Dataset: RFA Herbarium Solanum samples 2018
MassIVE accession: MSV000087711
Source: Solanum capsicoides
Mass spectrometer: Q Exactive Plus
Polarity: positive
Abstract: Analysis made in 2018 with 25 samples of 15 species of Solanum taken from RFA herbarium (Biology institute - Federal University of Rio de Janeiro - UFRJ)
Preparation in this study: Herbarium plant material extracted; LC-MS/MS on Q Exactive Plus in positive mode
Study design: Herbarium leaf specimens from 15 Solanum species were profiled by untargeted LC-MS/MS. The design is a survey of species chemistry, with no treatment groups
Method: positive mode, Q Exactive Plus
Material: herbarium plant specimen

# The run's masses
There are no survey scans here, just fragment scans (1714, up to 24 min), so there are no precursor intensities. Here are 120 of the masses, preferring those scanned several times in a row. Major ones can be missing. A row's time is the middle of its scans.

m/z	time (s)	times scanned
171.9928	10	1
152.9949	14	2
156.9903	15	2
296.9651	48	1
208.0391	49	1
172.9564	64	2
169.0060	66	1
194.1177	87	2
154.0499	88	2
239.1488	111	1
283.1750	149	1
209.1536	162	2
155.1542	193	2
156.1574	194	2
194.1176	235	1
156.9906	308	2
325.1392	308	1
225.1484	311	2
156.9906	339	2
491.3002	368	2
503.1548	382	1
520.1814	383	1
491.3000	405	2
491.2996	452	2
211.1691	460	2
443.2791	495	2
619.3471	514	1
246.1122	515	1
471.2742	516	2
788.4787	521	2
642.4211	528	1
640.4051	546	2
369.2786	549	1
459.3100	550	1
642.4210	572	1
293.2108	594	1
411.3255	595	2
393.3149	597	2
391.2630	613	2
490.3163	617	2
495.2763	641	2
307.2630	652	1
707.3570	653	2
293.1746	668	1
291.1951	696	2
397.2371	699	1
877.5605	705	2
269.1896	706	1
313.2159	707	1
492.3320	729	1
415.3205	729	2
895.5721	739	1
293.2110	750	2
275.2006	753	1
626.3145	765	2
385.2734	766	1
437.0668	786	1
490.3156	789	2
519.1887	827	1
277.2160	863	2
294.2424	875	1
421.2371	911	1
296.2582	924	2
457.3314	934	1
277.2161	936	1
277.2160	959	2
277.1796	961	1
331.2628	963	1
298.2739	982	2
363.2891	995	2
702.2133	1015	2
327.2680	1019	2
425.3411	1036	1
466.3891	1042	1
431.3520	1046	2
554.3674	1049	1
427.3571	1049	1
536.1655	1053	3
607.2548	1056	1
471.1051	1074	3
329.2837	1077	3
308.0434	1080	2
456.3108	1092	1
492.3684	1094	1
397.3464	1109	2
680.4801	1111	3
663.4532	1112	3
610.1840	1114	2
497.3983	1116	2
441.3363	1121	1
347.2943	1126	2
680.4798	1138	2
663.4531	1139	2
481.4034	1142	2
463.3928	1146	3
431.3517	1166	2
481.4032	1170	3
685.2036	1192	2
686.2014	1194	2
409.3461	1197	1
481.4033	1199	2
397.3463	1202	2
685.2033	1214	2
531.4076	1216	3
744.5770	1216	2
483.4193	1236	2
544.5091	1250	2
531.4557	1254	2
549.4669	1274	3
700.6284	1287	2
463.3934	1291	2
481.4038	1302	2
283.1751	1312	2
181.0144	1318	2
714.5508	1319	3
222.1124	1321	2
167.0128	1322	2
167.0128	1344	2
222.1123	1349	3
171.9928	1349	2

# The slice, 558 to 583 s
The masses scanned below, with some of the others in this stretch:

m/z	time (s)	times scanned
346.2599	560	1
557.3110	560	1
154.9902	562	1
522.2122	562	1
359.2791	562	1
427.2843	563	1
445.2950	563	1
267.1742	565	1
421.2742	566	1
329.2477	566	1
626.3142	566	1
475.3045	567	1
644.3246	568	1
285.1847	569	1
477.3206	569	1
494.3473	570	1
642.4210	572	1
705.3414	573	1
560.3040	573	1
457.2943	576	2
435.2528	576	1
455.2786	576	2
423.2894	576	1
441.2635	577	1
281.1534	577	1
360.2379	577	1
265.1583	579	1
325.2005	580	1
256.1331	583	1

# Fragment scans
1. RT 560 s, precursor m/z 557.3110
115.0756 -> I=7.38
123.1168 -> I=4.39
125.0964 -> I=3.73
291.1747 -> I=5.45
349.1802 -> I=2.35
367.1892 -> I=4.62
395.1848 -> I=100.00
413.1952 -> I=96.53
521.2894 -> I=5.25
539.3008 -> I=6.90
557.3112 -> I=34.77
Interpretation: Tentative composition C32H45O8+. Confidence 0.82.
Fragment ions:
557.3112 C32H45O8+ precursor
539.3008 C32H43O7+
521.2894 C32H41O6+
413.1952 C24H29O6+
395.1848 C24H27O5+
367.1892 C23H27O4+
291.1747 C21H23O+
123.1168 C9H15+
115.0756 C6H11O2+

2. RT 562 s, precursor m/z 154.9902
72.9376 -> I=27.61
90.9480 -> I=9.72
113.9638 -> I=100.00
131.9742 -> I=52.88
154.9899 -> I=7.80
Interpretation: Likely inorganic or metal-containing ion. Confidence 0.80.

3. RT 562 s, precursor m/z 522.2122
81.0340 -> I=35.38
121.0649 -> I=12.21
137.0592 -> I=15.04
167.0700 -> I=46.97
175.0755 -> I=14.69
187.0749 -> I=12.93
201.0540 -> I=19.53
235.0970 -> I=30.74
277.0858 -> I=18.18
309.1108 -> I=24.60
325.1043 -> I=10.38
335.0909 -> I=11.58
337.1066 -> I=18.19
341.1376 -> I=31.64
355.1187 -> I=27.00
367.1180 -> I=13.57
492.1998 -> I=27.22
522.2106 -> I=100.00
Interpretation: Small ions: 121.0649 C8H9O+, 81.0340 C5H5O+.

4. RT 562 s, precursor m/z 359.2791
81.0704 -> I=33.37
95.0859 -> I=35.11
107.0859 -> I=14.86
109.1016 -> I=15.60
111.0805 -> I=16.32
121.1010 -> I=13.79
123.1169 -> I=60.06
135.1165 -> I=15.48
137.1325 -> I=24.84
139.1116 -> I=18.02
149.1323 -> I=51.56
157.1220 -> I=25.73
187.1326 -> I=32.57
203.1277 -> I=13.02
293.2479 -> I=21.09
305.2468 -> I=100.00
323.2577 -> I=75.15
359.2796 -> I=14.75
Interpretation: Ion formula C20H39O5+; adduct and structure open. Confidence 1.00.
Fragment ions:
359.2796 C20H39O5+ precursor
323.2577 C20H35O3+
305.2468 C20H33O2+
293.2479 C19H33O2+
203.1277 C10H19O4+
187.1326 C10H19O3+
157.1220 C9H17O2+
149.1323 C11H17+
139.1116 C9H15O+
137.1325 C10H17+
135.1165 C10H15+
123.1169 C9H15+
111.0805 C7H11O+
109.1016 C8H13+
107.0859 C8H11+
95.0859 C7H11+
81.0704 C6H9+

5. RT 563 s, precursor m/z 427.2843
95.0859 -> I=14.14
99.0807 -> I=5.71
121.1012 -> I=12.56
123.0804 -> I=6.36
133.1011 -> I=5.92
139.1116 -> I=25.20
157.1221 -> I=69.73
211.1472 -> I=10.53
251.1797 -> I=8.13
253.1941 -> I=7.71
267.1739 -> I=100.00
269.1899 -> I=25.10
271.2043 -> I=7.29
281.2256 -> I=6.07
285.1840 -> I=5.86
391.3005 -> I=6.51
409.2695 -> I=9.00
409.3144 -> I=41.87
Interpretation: Tentative composition C27H39O4+. Confidence 0.74.
Fragment ions:
285.1840 C19H25O2+
281.2256 C21H29+
269.1899 C19H25O+
267.1739 C19H23O+
253.1941 C19H25+
251.1797 C19H23+
211.1472 C16H19+
157.1221 C9H17O2+
139.1116 C9H15O+
133.1011 C10H13+
123.0804 C8H11O+
99.0807 C6H11O+
95.0859 C7H11+

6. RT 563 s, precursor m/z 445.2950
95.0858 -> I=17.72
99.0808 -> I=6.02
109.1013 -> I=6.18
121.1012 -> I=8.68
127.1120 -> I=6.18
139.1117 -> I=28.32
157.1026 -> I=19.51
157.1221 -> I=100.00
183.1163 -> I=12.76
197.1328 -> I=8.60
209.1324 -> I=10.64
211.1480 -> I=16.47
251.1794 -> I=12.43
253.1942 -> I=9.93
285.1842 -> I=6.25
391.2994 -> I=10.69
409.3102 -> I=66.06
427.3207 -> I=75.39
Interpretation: Tentative composition C27H41O5+. This ion alone may not settle the call. Confidence 0.65.
Fragment ions:
285.1842 C19H25O2+
253.1942 C19H25+
251.1794 C19H23+
211.1480 C16H19+
209.1324 C16H17+
197.1328 C15H17+
183.1163 C14H15+
157.1221 C9H17O2+
139.1117 C9H15O+
127.1120 C8H15O+
109.1013 C8H13+
99.0808 C6H11O+
95.0858 C7H11+

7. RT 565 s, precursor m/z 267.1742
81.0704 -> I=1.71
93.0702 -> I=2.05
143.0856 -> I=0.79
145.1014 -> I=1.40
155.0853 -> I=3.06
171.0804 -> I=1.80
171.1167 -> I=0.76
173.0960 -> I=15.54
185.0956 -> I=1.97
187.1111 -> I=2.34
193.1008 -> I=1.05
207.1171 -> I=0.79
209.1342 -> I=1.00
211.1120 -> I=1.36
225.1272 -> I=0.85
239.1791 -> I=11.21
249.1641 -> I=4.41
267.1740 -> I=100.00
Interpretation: Ion formula C19H23O+; adduct and structure open. Confidence 1.00.
Fragment ions:
267.1740 C19H23O+ precursor
249.1641 C19H21+
239.1791 C18H23+
225.1272 C16H17O+
211.1120 C15H15O+
207.1171 C16H15+
193.1008 C15H13+
187.1111 C13H15O+
185.0956 C13H13O+
173.0960 C12H13O+
171.1167 C13H15+
171.0804 C12H11O+
155.0853 C12H11+
145.1014 C11H13+
143.0856 C11H11+
93.0702 C7H9+
81.0704 C6H9+

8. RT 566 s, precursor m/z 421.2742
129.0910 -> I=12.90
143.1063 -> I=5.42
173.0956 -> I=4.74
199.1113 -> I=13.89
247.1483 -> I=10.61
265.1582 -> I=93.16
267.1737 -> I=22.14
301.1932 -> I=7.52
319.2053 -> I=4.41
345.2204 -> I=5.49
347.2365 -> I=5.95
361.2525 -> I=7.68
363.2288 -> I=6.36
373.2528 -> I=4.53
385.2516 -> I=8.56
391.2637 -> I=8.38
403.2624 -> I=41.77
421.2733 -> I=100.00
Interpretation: Ion formula C28H37O3+; adduct and structure open. Confidence 0.99.
Fragment ions:
421.2733 C28H37O3+ precursor
403.2624 C28H35O2+
391.2637 C27H35O2+
385.2516 C28H33O+
373.2528 C27H33O+
361.2525 C26H33O+
347.2365 C25H31O+
345.2204 C25H29O+
319.2053 C23H27O+
267.1737 C19H23O+
265.1582 C19H21O+
247.1483 C19H19+
199.1113 C14H15O+
173.0956 C12H13O+
143.1063 C8H15O2+
129.0910 C7H13O2+

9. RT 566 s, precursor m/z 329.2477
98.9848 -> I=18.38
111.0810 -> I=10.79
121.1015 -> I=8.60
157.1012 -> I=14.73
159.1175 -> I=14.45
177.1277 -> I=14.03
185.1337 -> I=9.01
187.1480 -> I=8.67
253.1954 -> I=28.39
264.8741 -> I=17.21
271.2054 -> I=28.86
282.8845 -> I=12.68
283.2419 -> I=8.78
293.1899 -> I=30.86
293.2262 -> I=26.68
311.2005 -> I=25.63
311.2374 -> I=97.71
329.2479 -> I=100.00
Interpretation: Ion formula C22H33O2+; adduct and structure open. Confidence 1.00.
Fragment ions:
329.2479 C22H33O2+ precursor
311.2374 C22H31O+
293.2262 C22H29+
283.2419 C21H31+
271.2054 C19H27O+
253.1954 C19H25+
187.1480 C14H19+
177.1277 C12H17O+
159.1175 C12H15+
157.1012 C12H13+
111.0810 C7H11O+

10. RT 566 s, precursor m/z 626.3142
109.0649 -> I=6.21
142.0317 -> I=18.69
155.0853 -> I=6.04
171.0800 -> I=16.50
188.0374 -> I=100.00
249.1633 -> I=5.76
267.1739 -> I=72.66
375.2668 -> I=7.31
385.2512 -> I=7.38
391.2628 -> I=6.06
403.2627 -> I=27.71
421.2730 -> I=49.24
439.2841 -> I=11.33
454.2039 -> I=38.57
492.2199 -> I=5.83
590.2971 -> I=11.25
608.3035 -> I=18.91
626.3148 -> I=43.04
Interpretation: Losses from the precursor: H2O to 608.3035. Small ions: 171.0800 C12H11O+, 155.0853 C12H11+, 109.0649 C7H9O+. Tentative formulas, best first: C35H48NO7S+ 0.09.

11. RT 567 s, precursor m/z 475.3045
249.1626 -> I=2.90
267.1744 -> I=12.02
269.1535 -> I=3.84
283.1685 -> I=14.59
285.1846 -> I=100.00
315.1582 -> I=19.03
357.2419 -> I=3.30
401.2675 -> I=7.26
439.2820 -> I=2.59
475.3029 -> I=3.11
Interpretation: Tentative composition C28H43O6+. Confidence 0.82. Class: Steroids and steroid derivatives.
Fragment ions:
475.3029 C28H43O6+ precursor
401.2675 C25H37O4+
315.1582 C19H23O4+
285.1846 C19H25O2+
283.1685 C19H23O2+
267.1744 C19H23O+

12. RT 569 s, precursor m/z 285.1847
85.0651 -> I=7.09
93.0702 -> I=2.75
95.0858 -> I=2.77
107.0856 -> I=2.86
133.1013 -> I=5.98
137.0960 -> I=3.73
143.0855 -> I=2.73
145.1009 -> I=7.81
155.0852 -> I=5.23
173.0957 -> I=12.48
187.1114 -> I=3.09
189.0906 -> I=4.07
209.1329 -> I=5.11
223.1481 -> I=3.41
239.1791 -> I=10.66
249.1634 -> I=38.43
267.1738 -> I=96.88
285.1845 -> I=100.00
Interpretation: Ion formula C19H25O2+; adduct and structure open. Confidence 1.00.
Fragment ions:
285.1845 C19H25O2+ precursor
267.1738 C19H23O+
249.1634 C19H21+
239.1791 C18H23+
209.1329 C16H17+
189.0906 C12H13O2+
173.0957 C12H13O+
155.0852 C12H11+
145.1009 C11H13+
133.1013 C10H13+
85.0651 C5H9O+

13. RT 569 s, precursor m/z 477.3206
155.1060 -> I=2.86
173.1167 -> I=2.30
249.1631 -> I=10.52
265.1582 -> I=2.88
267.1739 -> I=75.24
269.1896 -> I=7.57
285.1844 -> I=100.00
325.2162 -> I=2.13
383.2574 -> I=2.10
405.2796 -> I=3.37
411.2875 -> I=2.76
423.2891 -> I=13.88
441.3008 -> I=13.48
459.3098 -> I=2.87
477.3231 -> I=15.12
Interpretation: Ion formula C28H45O6+; adduct and structure open. Confidence 0.97. Class: Steroids and steroid derivatives.
Fragment ions:
477.3231 C28H45O6+ precursor
441.3008 C28H41O4+
423.2891 C28H39O3+
285.1844 C19H25O2+
269.1896 C19H25O+
249.1631 C19H21+

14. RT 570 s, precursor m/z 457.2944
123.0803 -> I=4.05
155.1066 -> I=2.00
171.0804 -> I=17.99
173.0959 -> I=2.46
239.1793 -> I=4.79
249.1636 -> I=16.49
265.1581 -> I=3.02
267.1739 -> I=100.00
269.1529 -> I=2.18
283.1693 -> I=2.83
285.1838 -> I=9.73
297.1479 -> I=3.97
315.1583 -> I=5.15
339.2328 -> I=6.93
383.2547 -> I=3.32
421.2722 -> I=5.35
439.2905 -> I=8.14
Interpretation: Ion C28H41O5+, likely [M+H]+ of C28H40O5; structure open. Confidence 0.70. Class: Steroids and steroid derivatives.
Fragment ions:
339.2328 C23H31O2+
315.1583 C19H23O4+
267.1739 C19H23O+
249.1636 C19H21+
239.1793 C18H23+
171.0804 C12H11O+
123.0803 C8H11O+

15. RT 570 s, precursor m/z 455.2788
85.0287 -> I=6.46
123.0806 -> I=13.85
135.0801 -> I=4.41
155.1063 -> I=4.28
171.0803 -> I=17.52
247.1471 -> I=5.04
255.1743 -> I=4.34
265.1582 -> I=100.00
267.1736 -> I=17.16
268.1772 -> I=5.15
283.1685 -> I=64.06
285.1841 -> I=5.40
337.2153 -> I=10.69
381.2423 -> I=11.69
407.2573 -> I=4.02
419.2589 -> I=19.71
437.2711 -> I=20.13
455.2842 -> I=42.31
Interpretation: Ion formula C28H39O5+; adduct and structure open. Confidence 1.00. Class: Steroids and steroid derivatives.
Fragment ions:
455.2842 C28H39O5+ precursor
419.2589 C28H35O3+
407.2573 C27H35O3+
381.2423 C25H33O3+
337.2153 C23H29O2+
285.1841 C19H25O2+
283.1685 C19H23O2+
267.1736 C19H23O+
265.1582 C19H21O+
255.1743 C18H23O+
247.1471 C19H19+
171.0803 C12H11O+
155.1063 C9H15O2+
135.0801 C9H11O+
123.0806 C8H11O+
85.0287 C4H5O2+

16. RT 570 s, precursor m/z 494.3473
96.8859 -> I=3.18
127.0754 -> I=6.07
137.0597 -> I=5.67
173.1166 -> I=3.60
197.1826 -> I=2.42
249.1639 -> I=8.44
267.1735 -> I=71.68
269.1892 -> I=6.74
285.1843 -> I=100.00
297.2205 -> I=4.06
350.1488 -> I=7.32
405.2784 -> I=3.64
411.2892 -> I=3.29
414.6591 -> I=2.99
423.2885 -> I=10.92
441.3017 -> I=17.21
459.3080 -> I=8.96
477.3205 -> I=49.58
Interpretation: Ion formula C28H48NO6+; adduct and structure open. Confidence 0.90. Class: Steroids and steroid derivatives.
Fragment ions:
477.3205 C28H45O6+
423.2885 C28H39O3+
269.1892 C19H25O+
267.1735 C19H23O+
249.1639 C19H21+
137.0597 C8H9O2+
127.0754 C7H11O2+

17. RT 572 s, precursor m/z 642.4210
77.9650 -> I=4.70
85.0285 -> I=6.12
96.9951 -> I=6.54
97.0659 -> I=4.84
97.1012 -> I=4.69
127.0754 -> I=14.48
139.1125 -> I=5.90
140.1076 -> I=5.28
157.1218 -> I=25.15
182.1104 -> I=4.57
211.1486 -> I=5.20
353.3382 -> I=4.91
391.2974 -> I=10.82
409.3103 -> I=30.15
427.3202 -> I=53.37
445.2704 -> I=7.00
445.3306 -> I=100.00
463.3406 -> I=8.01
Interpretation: Ion C34H60NO10+, likely [M+NH4]+ of C34H56O10; structure open. Confidence 0.76.
Fragment ions:
463.3406 C28H47O5+
445.3306 C28H45O4+
211.1486 C16H19+
157.1218 C9H17O2+
139.1125 C9H15O+
127.0754 C7H11O2+
97.1012 C7H13+
85.0285 C4H5O2+

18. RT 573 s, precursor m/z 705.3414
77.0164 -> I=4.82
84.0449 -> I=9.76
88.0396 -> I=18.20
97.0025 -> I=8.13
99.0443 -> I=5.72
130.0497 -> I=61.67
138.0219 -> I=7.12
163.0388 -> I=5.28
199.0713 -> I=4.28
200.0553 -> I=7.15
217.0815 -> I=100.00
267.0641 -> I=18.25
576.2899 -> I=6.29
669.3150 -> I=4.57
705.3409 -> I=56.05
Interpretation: Small ions: 130.0497 C5H8NO3+, 99.0443 C5H7O2+, 88.0396 C3H6NO2+, 84.0449 C4H6NO+. Tentative formulas, best first: C36H53N2O10S+ 0.28.

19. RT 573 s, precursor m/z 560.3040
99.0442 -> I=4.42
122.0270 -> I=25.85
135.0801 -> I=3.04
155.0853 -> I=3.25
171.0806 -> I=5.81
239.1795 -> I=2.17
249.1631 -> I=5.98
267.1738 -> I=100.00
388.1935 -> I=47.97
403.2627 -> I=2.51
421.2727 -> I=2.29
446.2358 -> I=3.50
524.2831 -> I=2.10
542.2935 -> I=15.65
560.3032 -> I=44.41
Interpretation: Level 4: C31H46NO6S+.
Fragment ions:
560.3032 C31H46NO6S+ precursor
542.2935 C31H44NO5S+
388.1935 C22H30NO3S+
267.1738 C19H23O+
249.1631 C19H21+
171.0806 C12H11O+
122.0270 C3H8NO2S+
99.0442 C5H7O2+

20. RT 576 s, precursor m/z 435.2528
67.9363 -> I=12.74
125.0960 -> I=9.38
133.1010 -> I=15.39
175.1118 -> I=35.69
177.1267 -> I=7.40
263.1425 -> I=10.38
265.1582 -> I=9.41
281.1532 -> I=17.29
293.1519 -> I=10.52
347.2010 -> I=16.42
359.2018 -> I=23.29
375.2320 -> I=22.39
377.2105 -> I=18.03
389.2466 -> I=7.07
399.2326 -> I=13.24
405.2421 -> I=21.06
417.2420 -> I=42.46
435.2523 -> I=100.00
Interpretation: Ion formula C28H35O4+; adduct and structure open. Confidence 0.91.
Fragment ions:
435.2523 C28H35O4+ precursor
417.2420 C28H33O3+
405.2421 C27H33O3+
399.2326 C28H31O2+
389.2466 C27H33O2+
377.2105 C25H29O3+
375.2320 C26H31O2+
347.2010 C24H27O2+
281.1532 C19H21O2+
265.1582 C19H21O+
263.1425 C19H19O+
177.1267 C12H17O+
175.1118 C12H15O+
133.1010 C10H13+
125.0960 C8H13O+

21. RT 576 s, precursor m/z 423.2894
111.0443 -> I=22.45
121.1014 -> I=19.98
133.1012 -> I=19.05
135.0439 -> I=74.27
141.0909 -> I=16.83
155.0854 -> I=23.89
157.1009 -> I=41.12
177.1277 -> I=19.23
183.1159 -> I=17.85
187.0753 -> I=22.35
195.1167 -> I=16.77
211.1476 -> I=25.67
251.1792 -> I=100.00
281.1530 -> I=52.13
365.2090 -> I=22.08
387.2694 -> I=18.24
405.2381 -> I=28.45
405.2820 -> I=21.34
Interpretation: Tentative composition C28H39O3+. Confidence 0.85. Class: Steroids and steroid derivatives.
Fragment ions:
387.2694 C28H35O+
281.1530 C19H21O2+
251.1792 C19H23+
211.1476 C16H19+
195.1167 C15H15+
187.0753 C12H11O2+
183.1159 C14H15+
177.1277 C12H17O+
157.1009 C12H13+
155.0854 C12H11+
141.0909 C8H13O2+
135.0439 C8H7O2+
133.1012 C10H13+
111.0443 C6H7O2+

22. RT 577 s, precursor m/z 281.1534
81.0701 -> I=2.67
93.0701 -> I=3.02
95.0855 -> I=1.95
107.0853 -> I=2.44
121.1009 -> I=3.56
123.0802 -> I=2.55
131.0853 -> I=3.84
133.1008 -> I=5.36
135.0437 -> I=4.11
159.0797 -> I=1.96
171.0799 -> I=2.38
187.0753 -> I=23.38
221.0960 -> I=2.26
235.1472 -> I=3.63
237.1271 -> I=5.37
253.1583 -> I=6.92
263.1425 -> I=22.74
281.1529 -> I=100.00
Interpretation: Ion formula C19H21O2+; adduct and structure open. Confidence 1.00.
Fragment ions:
281.1529 C19H21O2+ precursor
263.1425 C19H19O+
253.1583 C18H21O+
237.1271 C17H17O+
235.1472 C18H19+
221.0960 C16H13O+
187.0753 C12H11O2+
171.0799 C12H11O+
159.0797 C11H11O+
135.0437 C8H7O2+
133.1008 C10H13+
131.0853 C10H11+
123.0802 C8H11O+
107.0853 C8H11+
95.0855 C7H11+
93.0701 C7H9+
81.0701 C6H9+

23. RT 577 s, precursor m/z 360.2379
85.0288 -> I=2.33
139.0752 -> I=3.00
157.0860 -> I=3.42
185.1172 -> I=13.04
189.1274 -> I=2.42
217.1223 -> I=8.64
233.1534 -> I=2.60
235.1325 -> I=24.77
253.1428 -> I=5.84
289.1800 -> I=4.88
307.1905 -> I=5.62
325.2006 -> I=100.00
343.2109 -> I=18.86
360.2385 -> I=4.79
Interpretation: Ion C18H34NO6+, likely [M+NH4]+ of C18H30O6; structure open. Confidence 0.98.
Fragment ions:
360.2385 C18H34NO6+ precursor
343.2109 C18H31O6+
325.2006 C18H29O5+
307.1905 C18H27O4+
289.1800 C18H25O3+
185.1172 C10H17O3+

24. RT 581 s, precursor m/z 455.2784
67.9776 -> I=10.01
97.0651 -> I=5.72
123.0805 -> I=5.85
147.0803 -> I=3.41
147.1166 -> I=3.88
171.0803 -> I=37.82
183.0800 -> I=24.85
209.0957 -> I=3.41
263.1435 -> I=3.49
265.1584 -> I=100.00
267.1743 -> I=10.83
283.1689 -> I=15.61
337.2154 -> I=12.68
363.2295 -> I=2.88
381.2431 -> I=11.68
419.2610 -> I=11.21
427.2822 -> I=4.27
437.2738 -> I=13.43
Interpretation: Ion formula C28H39O5+; adduct and structure open. Confidence 1.00. Class: Steroids and steroid derivatives.
Fragment ions:
381.2431 C25H33O3+
337.2154 C23H29O2+
283.1689 C19H23O2+
267.1743 C19H23O+
265.1584 C19H21O+
183.0800 C13H11O+
171.0803 C12H11O+
123.0805 C8H11O+
97.0651 C6H9O+

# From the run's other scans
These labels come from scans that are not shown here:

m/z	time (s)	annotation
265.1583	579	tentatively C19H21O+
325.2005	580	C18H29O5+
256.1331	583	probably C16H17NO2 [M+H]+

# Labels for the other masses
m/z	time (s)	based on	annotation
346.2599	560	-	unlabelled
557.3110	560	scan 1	tentatively C32H45O8+
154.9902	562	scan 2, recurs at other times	probably an inorganic or metal-containing ion (perhaps background, or a peak's tail)
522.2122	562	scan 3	unlabelled
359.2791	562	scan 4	C20H39O5+
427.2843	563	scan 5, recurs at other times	tentatively C27H39O4+ (perhaps background, or a peak's tail)
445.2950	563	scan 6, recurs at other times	tentatively C27H41O5+ (perhaps background, or a peak's tail)
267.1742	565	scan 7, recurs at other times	C19H23O+ (perhaps background, or a peak's tail)
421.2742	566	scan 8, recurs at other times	C28H37O3+ (perhaps background, or a peak's tail)
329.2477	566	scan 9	C22H33O2+
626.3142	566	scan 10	unlabelled
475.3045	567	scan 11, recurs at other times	tentatively C28H43O6+ (perhaps background, or a peak's tail)
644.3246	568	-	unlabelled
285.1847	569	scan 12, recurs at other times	C19H25O2+ (perhaps background, or a peak's tail)
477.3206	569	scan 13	C28H45O6+
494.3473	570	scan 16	C28H48NO6+
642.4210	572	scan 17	probably C34H56O10 [M+NH4]+
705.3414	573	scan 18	unlabelled
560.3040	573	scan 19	C31H46NO6S+
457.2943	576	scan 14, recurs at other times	probably C28H40O5 [M+H]+ (perhaps background, or a peak's tail)
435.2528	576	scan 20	C28H35O4+
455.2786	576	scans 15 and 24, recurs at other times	C28H39O5+ (perhaps background, or a peak's tail)
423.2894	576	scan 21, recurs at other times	tentatively C28H39O3+ (perhaps background, or a peak's tail)
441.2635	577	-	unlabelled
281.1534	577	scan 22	C19H21O2+
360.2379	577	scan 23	probably C18H30O6 [M+NH4]+